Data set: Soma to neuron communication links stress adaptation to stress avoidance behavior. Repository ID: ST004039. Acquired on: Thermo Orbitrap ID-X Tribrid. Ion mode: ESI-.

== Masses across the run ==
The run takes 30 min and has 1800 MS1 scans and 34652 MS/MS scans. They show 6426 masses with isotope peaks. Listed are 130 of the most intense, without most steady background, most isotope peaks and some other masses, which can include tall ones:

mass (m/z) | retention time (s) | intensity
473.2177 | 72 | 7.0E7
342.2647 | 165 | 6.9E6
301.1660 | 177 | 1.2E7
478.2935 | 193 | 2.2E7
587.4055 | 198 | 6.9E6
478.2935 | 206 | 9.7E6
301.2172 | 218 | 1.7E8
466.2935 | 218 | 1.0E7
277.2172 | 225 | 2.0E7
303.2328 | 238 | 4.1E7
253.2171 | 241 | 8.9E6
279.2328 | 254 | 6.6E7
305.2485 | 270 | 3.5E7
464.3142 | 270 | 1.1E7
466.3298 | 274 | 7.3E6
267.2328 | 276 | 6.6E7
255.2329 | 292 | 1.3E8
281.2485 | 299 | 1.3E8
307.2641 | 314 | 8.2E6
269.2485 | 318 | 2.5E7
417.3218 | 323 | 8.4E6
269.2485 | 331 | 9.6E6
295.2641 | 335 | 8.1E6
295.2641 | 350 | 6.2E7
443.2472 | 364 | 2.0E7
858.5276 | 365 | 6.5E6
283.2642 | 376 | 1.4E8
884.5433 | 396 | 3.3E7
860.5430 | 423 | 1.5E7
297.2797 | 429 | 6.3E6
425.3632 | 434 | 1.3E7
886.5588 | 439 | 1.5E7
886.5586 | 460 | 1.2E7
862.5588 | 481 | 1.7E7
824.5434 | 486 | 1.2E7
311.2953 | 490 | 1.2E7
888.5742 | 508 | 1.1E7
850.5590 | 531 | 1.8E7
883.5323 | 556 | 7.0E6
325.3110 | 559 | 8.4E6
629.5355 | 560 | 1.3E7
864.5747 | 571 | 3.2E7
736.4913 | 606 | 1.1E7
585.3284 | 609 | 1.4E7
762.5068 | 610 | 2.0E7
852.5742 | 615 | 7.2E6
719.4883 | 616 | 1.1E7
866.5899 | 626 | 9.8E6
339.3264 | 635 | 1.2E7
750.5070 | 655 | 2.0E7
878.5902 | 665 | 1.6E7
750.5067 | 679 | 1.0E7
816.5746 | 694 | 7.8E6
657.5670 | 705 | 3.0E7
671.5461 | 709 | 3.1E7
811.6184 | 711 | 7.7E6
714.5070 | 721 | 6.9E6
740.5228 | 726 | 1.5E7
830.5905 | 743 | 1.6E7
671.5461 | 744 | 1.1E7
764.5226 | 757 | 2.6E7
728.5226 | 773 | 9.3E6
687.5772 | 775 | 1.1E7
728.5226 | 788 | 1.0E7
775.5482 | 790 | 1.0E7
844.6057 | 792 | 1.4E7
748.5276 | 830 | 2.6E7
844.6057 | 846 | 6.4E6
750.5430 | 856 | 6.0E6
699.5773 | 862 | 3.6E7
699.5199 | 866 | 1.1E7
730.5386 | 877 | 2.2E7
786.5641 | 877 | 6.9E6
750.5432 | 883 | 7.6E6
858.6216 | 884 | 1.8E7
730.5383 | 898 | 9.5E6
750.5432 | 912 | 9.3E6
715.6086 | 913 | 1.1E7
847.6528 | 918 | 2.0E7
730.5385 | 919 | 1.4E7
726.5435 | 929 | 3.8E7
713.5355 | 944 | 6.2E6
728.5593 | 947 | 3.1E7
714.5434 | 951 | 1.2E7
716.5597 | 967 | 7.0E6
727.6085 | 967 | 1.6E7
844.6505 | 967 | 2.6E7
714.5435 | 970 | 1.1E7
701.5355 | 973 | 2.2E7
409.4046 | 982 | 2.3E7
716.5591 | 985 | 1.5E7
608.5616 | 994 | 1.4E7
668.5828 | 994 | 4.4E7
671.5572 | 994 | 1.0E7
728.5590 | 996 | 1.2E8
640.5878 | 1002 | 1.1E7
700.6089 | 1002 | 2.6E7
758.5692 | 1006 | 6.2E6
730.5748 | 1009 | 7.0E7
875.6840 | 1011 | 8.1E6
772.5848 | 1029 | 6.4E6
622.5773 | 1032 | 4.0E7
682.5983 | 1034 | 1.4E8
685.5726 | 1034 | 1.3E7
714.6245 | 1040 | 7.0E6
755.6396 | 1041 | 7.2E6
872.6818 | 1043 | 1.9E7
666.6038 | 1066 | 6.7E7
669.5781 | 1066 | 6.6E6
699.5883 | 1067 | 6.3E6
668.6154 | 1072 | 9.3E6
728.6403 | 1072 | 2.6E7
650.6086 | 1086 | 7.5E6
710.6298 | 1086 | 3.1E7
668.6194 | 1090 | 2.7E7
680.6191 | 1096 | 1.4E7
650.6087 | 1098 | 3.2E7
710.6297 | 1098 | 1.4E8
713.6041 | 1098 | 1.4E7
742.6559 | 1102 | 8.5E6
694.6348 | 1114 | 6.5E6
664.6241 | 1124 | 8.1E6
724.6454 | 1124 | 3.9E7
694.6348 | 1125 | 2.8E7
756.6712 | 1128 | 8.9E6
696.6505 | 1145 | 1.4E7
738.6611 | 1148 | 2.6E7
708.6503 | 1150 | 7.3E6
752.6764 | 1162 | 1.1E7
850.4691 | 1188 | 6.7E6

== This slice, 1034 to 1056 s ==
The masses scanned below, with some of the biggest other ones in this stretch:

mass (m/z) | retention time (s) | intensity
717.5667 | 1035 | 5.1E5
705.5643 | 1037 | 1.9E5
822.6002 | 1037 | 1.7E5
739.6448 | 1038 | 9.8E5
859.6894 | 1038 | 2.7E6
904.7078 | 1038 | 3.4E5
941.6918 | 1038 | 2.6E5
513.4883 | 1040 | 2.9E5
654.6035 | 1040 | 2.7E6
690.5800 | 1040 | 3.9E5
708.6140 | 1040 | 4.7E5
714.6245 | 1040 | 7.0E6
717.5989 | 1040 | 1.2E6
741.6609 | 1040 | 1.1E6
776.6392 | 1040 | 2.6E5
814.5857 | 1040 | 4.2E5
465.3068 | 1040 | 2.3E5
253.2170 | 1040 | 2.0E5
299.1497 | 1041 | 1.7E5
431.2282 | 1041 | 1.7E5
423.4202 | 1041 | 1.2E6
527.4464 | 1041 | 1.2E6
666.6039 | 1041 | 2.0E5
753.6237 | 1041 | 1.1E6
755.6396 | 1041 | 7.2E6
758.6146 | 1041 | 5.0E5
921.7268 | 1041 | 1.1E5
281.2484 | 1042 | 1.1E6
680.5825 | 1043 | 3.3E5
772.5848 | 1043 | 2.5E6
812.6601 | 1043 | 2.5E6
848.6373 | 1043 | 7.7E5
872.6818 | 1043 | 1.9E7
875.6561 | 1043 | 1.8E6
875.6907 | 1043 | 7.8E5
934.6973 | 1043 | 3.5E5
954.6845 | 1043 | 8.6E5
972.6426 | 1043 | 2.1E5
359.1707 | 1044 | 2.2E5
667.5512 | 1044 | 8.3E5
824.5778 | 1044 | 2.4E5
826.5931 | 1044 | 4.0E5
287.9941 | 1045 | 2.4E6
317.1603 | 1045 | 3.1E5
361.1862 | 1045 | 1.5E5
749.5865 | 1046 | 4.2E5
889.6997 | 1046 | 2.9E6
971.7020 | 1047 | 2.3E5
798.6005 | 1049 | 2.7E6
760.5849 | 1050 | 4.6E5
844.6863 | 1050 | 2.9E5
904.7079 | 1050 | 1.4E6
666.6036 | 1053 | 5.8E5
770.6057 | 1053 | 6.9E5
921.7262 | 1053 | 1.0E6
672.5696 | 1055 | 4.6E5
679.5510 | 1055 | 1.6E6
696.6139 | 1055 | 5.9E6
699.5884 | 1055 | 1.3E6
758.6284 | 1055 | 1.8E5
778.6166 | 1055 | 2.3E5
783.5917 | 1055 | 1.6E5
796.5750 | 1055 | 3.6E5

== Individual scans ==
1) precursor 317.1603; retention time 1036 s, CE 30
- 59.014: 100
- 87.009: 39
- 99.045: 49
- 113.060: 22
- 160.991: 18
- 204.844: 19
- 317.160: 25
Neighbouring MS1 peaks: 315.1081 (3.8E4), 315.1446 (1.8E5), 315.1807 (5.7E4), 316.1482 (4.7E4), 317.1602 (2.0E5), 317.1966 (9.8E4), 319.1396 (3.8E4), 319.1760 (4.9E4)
The ion is C15H25O7-.
Assigned peaks: 59.014 = C2H3O2- | 87.009 = C3H3O3- | 99.045 = C5H7O2- | 113.060 = C6H9O2- | 317.160 = precursor

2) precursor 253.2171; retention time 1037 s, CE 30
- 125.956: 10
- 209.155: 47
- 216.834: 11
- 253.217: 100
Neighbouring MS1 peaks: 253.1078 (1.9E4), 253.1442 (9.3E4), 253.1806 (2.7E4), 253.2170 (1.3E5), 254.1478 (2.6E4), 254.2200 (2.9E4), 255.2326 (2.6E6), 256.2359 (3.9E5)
The ion is C16H29O2-. May be an in-source fragment.
Assigned peaks: 209.155 = C13H21O2- | 253.217 = precursor

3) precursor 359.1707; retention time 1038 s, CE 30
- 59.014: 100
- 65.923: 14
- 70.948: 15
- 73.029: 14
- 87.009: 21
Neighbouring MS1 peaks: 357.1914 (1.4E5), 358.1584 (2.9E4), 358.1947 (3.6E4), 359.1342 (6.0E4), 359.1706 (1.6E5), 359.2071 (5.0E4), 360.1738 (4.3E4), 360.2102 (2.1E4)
The ion is C17H27O8-.
Assigned peaks: 59.014 = C2H3O2- | 73.029 = C3H5O2- | 87.009 = C3H3O3-

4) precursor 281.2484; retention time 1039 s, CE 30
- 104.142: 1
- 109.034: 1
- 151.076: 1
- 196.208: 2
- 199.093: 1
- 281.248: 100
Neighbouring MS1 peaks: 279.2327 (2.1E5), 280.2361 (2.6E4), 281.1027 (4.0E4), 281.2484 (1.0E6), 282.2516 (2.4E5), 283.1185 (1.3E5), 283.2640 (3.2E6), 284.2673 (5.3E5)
Best ion formula, uncertain: C18H33O2-. This scan alone may not settle the call.

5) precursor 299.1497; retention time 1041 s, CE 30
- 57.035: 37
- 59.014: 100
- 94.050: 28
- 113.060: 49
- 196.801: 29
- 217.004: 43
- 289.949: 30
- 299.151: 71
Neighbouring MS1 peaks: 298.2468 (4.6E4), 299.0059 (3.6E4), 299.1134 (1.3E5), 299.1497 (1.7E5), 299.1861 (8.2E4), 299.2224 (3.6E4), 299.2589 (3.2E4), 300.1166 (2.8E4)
The ion is C15H23O6-. This ion alone may not settle the call.
Assigned peaks: 57.035 = C3H5O- | 59.014 = C2H3O2- | 113.060 = C6H9O2- | 299.151 = precursor

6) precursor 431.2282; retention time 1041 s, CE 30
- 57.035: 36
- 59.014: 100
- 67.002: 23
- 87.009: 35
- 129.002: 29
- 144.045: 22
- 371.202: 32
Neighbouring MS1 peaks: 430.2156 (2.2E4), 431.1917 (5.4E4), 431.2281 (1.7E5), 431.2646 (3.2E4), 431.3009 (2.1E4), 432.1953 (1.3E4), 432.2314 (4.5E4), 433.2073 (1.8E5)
The ion is C21H35O9-.
Assigned peaks: 57.035 = C3H5O- | 59.014 = C2H3O2- | 87.009 = C3H3O3-

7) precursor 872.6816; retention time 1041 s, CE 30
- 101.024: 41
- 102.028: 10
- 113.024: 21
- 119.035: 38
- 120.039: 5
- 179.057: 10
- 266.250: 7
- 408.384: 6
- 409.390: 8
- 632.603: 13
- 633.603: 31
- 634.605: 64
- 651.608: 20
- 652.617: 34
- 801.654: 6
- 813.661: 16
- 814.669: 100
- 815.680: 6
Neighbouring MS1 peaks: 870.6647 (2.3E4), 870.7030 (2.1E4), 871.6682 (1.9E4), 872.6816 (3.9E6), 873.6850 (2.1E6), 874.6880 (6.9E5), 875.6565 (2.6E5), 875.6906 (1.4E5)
The ion is C49H94NO11-.

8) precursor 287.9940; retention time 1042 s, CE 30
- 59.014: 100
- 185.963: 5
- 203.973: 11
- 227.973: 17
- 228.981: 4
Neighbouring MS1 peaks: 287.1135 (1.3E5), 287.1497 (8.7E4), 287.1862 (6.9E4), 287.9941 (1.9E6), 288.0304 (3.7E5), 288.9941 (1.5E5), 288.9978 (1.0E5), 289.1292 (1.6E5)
Neutral losses: C2H4O2 to 227.973. Candidate ion formulas, none certain: C6H11NO8PS-, score 0.38.

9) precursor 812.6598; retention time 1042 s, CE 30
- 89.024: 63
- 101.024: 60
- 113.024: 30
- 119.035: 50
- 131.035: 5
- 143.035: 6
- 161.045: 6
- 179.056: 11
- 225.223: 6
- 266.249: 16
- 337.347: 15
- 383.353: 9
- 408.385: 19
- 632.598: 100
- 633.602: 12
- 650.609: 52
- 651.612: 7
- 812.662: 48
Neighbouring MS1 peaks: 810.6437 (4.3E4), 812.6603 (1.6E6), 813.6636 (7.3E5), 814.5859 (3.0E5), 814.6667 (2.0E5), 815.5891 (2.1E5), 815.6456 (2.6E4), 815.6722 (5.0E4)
Appears at about the same time as scan 7, and together they fit one molecule, C47H91NO9, as [M+CH3COO]- there and [M-H]- here. [M-H]- of HexCer 41:1;O3, C47H91NO9.
Assigned peaks: 89.024 = C3H5O3- | 101.024 = C4H5O3- | 113.024 = C5H5O3- | 119.035 = C4H7O4- | 131.035 = C5H7O4- | 143.035 = C6H7O4- | 161.045 = C6H9O5- | 179.056 = C6H11O6- | 225.223 = C15H29O- | 266.249 = C17H32NO- | 337.347 = C23H45O- | 383.353 = C24H47O3- | 408.385 = C26H50NO2- | 632.598 = C41H78NO3- | 650.609 = C41H80NO4- | 812.662 = precursor

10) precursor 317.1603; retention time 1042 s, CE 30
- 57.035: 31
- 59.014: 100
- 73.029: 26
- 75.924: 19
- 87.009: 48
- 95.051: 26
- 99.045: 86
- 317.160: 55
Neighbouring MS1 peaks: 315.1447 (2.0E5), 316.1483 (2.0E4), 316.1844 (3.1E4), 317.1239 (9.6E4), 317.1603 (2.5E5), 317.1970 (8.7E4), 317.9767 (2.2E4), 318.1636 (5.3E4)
The ion is C15H25O7-.
Assigned peaks: 57.035 = C3H5O- | 59.014 = C2H3O2- | 73.029 = C3H5O2- | 87.009 = C3H3O3- | 95.051 = C6H7O- | 99.045 = C5H7O2- | 317.160 = precursor

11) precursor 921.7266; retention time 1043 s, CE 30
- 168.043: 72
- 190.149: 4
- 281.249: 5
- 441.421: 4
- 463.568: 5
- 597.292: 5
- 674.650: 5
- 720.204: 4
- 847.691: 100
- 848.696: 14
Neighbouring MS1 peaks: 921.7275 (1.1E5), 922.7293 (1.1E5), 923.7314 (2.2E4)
Tentatively the lipid SM 43:0;O4 (C48H99N2O8P, [M+CH3COO]-).
Assigned peaks: 168.043 = C4H11NO4P- | 281.249 = C18H33O2- | 441.421 = C30H53N2- | 847.691 = C47H96N2O8P-

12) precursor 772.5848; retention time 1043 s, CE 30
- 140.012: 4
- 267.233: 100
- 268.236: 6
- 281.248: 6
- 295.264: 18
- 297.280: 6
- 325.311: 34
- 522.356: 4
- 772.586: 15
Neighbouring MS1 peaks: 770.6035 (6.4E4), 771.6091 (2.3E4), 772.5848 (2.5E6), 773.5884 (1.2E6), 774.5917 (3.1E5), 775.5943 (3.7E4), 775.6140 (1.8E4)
phosphatidylethanolamine; PE 17:1_21:0; C43H84NO8P; [M-H]-. Chain lengths come from the fragments; sn-positions and double-bond positions are open.
Assigned peaks: 140.012 = C2H7NO4P- | 267.233 = C17H31O2- | 281.248 = C18H33O2- | 295.264 = C19H35O2- | 297.280 = C19H37O2- | 325.311 = C21H41O2- | 522.356 = C26H53NO7P- | 772.586 = precursor

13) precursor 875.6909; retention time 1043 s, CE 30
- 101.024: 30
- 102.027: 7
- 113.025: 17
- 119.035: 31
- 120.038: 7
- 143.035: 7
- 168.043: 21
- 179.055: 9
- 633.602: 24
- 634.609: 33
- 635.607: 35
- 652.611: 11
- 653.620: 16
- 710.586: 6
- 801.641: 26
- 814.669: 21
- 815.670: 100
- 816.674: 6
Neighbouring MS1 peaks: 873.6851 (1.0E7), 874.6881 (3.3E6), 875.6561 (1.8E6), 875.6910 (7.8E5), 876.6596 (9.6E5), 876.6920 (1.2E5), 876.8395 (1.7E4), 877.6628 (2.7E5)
Neutral losses: C2H4O2 to 815.670. The spectrum may be mixed.

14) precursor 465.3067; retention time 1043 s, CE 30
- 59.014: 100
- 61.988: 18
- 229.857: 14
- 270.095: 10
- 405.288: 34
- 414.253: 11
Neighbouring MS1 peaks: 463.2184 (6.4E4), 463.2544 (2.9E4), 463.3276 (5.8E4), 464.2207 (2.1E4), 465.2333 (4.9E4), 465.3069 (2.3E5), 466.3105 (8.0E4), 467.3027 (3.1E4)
Candidate ion formulas, none certain: C24H41N4O5-, score 0.11.

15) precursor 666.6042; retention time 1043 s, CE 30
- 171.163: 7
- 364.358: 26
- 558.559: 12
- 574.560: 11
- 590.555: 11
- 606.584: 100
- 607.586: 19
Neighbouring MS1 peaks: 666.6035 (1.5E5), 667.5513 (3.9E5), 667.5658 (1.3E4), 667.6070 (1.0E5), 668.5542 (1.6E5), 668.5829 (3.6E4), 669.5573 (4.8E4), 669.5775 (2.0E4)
The ion is C41H80NO5-. Likely class: Sphingolipids.
Assigned peaks: 364.358 = C24H46NO- | 606.584 = C39H76NO3-

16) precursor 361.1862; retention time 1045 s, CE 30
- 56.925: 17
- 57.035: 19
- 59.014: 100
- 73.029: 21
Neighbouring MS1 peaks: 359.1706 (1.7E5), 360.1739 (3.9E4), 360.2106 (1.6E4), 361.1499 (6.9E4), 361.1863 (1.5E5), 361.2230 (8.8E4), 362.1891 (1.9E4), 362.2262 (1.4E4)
The ion is C17H29O8-.
Assigned peaks: 57.035 = C3H5O- | 59.014 = C2H3O2- | 73.029 = C3H5O2-

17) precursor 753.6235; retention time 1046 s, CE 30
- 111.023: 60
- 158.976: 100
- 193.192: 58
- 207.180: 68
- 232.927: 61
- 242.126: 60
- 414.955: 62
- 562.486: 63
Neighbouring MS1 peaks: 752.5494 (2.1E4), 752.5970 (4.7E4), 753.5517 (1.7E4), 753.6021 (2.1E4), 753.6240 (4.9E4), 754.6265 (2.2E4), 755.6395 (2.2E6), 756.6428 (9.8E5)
Best ion formula, uncertain: C45H85O8-. This scan alone may not settle the call. Much of the strong signal is not assigned to this ion.

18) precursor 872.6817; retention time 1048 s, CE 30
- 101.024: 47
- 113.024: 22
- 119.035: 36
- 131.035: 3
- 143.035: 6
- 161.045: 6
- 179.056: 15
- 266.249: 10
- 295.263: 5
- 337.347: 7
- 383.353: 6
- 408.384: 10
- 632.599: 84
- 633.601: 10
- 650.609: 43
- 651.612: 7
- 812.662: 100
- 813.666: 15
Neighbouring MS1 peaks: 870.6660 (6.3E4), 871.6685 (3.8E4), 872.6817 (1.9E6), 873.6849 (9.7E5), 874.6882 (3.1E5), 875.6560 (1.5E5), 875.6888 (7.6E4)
Likely formula C47H91NO9 ([M+CH3COO]-, ion C49H94NO11-). Likely class: Sphingolipids.
Assigned peaks: 101.024 = C4H5O3- | 113.024 = C5H5O3- | 119.035 = C4H7O4- | 143.035 = C6H7O4- | 161.045 = C6H9O5- | 179.056 = C6H11O6- | 266.249 = C17H32NO- | 337.347 = C23H45O- | 383.353 = C24H47O3- | 408.384 = C26H50NO2- | 632.599 = C41H78NO3- | 650.609 = C41H80NO4- | 812.662 = C47H90NO9-

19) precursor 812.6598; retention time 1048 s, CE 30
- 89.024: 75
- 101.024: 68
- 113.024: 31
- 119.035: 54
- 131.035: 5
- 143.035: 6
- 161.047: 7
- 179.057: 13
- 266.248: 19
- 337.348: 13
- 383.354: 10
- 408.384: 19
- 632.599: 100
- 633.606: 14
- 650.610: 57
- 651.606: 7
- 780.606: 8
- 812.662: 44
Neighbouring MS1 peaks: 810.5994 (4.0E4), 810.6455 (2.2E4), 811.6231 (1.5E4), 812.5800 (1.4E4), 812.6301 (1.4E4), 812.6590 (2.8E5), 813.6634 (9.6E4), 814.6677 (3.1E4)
Appears at about the same time as scan 18, and the two masses fit one molecule, C47H91NO9, as [M+CH3COO]- there and [M-H]- here. [M-H]- of HexCer 41:1;O3, C47H91NO9.
Assigned peaks: 89.024 = C3H5O3- | 101.024 = C4H5O3- | 113.024 = C5H5O3- | 119.035 = C4H7O4- | 131.035 = C5H7O4- | 143.035 = C6H7O4- | 179.057 = C6H11O6- | 266.248 = C17H32NO- | 337.348 = C23H45O- | 408.384 = C26H50NO2- | 632.599 = C41H78NO3- | 650.610 = C41H80NO4- | 651.606 = C45H79O2- | 812.662 = precursor

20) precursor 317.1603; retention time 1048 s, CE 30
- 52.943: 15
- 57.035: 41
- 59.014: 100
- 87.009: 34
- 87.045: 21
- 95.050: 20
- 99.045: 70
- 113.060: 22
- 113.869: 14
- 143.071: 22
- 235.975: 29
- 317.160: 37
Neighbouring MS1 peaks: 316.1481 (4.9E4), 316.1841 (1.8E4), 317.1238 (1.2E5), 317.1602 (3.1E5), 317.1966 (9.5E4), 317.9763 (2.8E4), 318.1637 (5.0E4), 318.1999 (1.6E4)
The ion is C15H25O7-.
Assigned peaks: 57.035 = C3H5O- | 59.014 = C2H3O2- | 87.009 = C3H3O3- | 87.045 = C4H7O2- | 95.050 = C6H7O- | 99.045 = C5H7O2- | 113.060 = C6H9O2- | 143.071 = C7H11O3- | 317.160 = precursor

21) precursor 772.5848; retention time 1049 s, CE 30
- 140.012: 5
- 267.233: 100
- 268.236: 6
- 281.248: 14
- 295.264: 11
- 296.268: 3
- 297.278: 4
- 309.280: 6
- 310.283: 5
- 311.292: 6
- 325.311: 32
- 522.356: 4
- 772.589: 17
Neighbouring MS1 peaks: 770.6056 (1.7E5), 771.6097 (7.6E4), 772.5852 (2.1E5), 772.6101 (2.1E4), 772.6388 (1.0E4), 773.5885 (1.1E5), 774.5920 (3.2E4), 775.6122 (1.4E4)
The fragments point to phosphatidylethanolamine: PE 17:1_21:0, C43H84NO8P, [M-H]-.
Assigned peaks: 140.012 = C2H7NO4P- | 267.233 = C17H31O2- | 281.248 = C18H33O2- | 295.264 = C19H35O2- | 309.280 = C20H37O2- | 325.311 = C21H41O2- | 772.589 = precursor

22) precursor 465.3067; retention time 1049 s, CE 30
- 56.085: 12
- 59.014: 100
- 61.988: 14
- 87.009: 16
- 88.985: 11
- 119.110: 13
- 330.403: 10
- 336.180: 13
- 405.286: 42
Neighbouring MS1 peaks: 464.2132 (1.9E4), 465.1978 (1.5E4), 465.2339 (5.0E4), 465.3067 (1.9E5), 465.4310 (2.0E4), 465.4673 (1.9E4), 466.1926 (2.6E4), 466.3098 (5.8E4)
Neutral losses: C2H4O2 to 405.286. Candidate ion formulas, none certain: C24H41N4O5-, score 0.09.

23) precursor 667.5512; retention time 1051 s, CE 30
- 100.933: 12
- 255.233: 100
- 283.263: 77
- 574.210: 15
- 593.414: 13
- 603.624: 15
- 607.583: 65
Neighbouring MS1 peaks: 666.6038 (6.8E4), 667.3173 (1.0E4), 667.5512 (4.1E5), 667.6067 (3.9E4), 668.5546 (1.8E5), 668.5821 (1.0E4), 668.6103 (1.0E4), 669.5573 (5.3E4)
Best ion formula, uncertain: C40H75O7-. This scan alone may not settle the call.

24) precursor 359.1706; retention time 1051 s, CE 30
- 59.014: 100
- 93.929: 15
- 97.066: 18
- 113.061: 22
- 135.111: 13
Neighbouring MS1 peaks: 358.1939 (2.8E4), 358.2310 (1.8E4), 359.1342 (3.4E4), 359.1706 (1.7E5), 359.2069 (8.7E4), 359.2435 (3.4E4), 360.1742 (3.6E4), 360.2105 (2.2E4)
Best ion formula, uncertain: C17H27O8-. The spectrum may be mixed.
Assigned peaks: 59.014 = C2H3O2- | 97.066 = C6H9O- | 113.061 = C6H9O2-

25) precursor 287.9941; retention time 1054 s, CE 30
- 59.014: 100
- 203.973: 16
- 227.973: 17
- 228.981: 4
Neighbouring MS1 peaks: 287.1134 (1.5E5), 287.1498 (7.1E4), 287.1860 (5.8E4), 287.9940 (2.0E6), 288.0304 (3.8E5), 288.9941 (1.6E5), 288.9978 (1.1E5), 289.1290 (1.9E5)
Neutral losses: C2H4O2 to 227.973. Candidate ion formulas, none certain: C8H8N3O5P2-, score 0.61. Top candidate: [M-H]- of C8H9N3O5P2. Assuming C8H8N3O5P2-: assigned ions: 227.973 C6H4N3O3P2-, 203.973 C4H4N3O3P2-, 59.014 C2H3O2-.

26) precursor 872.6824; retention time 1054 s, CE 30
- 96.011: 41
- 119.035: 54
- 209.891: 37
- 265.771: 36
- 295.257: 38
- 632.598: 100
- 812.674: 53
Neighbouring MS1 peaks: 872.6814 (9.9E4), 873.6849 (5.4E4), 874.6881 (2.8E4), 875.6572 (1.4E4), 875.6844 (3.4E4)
Likely formula C47H91NO9 ([M+CH3COO]-, ion C49H94NO11-).
Assigned peaks: 119.035 = C4H7O4- | 632.598 = C41H78NO3-

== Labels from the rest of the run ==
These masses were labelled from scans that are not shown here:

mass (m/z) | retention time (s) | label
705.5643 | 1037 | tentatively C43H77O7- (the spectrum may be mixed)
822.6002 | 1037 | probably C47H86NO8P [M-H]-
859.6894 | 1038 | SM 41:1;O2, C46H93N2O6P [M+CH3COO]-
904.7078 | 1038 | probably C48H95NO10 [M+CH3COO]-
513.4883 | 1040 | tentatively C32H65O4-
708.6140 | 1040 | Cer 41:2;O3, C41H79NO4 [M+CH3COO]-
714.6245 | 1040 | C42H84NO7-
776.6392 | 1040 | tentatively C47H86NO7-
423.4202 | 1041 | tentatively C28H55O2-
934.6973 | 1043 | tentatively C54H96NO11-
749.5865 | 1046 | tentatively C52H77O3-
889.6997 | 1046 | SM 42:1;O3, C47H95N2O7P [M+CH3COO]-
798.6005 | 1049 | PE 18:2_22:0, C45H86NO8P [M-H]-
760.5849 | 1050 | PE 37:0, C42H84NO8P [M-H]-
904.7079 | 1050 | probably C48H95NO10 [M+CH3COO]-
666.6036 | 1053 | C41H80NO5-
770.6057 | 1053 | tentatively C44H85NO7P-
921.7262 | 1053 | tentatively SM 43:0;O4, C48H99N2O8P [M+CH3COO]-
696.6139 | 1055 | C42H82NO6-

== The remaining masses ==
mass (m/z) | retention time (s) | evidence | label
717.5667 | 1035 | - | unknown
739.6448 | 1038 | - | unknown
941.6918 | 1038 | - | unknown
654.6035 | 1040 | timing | probably [M-H]- of the molecule that gives 714.6245 (C40H81NO5)
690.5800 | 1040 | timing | probably [M+Cl]- of the molecule that gives 714.6245 (C40H81NO5)
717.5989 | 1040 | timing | probably [M+NO3]- of the molecule that gives 714.6245 (C40H81NO5)
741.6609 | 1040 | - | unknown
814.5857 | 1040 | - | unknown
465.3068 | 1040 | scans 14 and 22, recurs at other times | unknown (perhaps background, or a peak's tail)
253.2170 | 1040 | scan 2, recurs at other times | C16H29O2- (perhaps background, or a peak's tail)
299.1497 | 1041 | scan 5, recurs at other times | probably C15H23O6- (perhaps background, or a peak's tail)
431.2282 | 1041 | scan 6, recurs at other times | C21H35O9- (perhaps background, or a peak's tail)
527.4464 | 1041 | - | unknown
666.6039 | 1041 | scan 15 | C41H80NO5-
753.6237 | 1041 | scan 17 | tentatively C45H85O8- (the spectrum may be mixed)
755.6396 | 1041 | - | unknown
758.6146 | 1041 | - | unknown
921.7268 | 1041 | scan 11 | tentatively SM 43:0;O4, C48H99N2O8P [M+CH3COO]-
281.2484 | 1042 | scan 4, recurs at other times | tentatively C18H33O2- (perhaps background, or a peak's tail)
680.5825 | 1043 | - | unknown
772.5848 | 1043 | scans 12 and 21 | PE 17:1_21:0, C43H84NO8P [M-H]-
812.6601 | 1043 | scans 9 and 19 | HexCer 41:1;O3, C47H91NO9 [M-H]-
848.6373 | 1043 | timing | probably [M+Cl]- of the molecule that gives 812.6601 (HexCer 41:1;O3)
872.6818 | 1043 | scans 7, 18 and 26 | probably C47H91NO9 [M+CH3COO]-
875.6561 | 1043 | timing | probably [M+NO3]- of the molecule that gives 812.6601 (HexCer 41:1;O3)
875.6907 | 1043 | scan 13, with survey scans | probably an isotope peak of 872.6818
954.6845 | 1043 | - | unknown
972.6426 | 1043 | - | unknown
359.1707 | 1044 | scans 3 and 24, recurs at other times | C17H27O8- (perhaps background, or a peak's tail)
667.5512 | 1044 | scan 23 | tentatively C40H75O7-
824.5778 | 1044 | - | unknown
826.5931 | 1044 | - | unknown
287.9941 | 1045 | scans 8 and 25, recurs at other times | unknown (perhaps background, or a peak's tail)
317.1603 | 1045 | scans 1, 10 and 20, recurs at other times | C15H25O7- (perhaps background, or a peak's tail)
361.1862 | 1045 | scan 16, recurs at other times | C17H29O8- (perhaps background, or a peak's tail)
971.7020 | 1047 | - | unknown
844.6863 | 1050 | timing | probably [M-H]- of the molecule that gives 904.7079 (C48H95NO10)
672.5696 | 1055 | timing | probably [M+Cl]- of the molecule that gives 696.6139 (C40H79NO4)
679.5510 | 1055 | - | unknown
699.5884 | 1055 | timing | probably [M+NO3]- of the molecule that gives 696.6139 (C40H79NO4)
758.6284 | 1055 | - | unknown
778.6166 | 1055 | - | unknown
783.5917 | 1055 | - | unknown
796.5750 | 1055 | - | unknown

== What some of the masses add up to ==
- At 1040 s, 4 masses probably come from one molecule, C40H81NO5: 714.6245 [M+CH3COO]-, 654.6035 [M-H]-, 690.5800 [M+Cl]- and 717.5989 [M+NO3]-.
- At 1043 s, 3 masses probably come from one molecule, HexCer 41:1;O3 (C47H91NO9): 812.6601 [M-H]-, 848.6373 [M+Cl]- and 875.6561 [M+NO3]-.
- At 1050 s, 2 masses probably come from one molecule, C48H95NO10: 904.7079 [M+CH3COO]- and 844.6863 [M-H]-.
- At 1055 s, 3 masses probably come from one molecule, C40H79NO4: 696.6139 [M+CH3COO]-, 672.5696 [M+Cl]- and 699.5884 [M+NO3]-.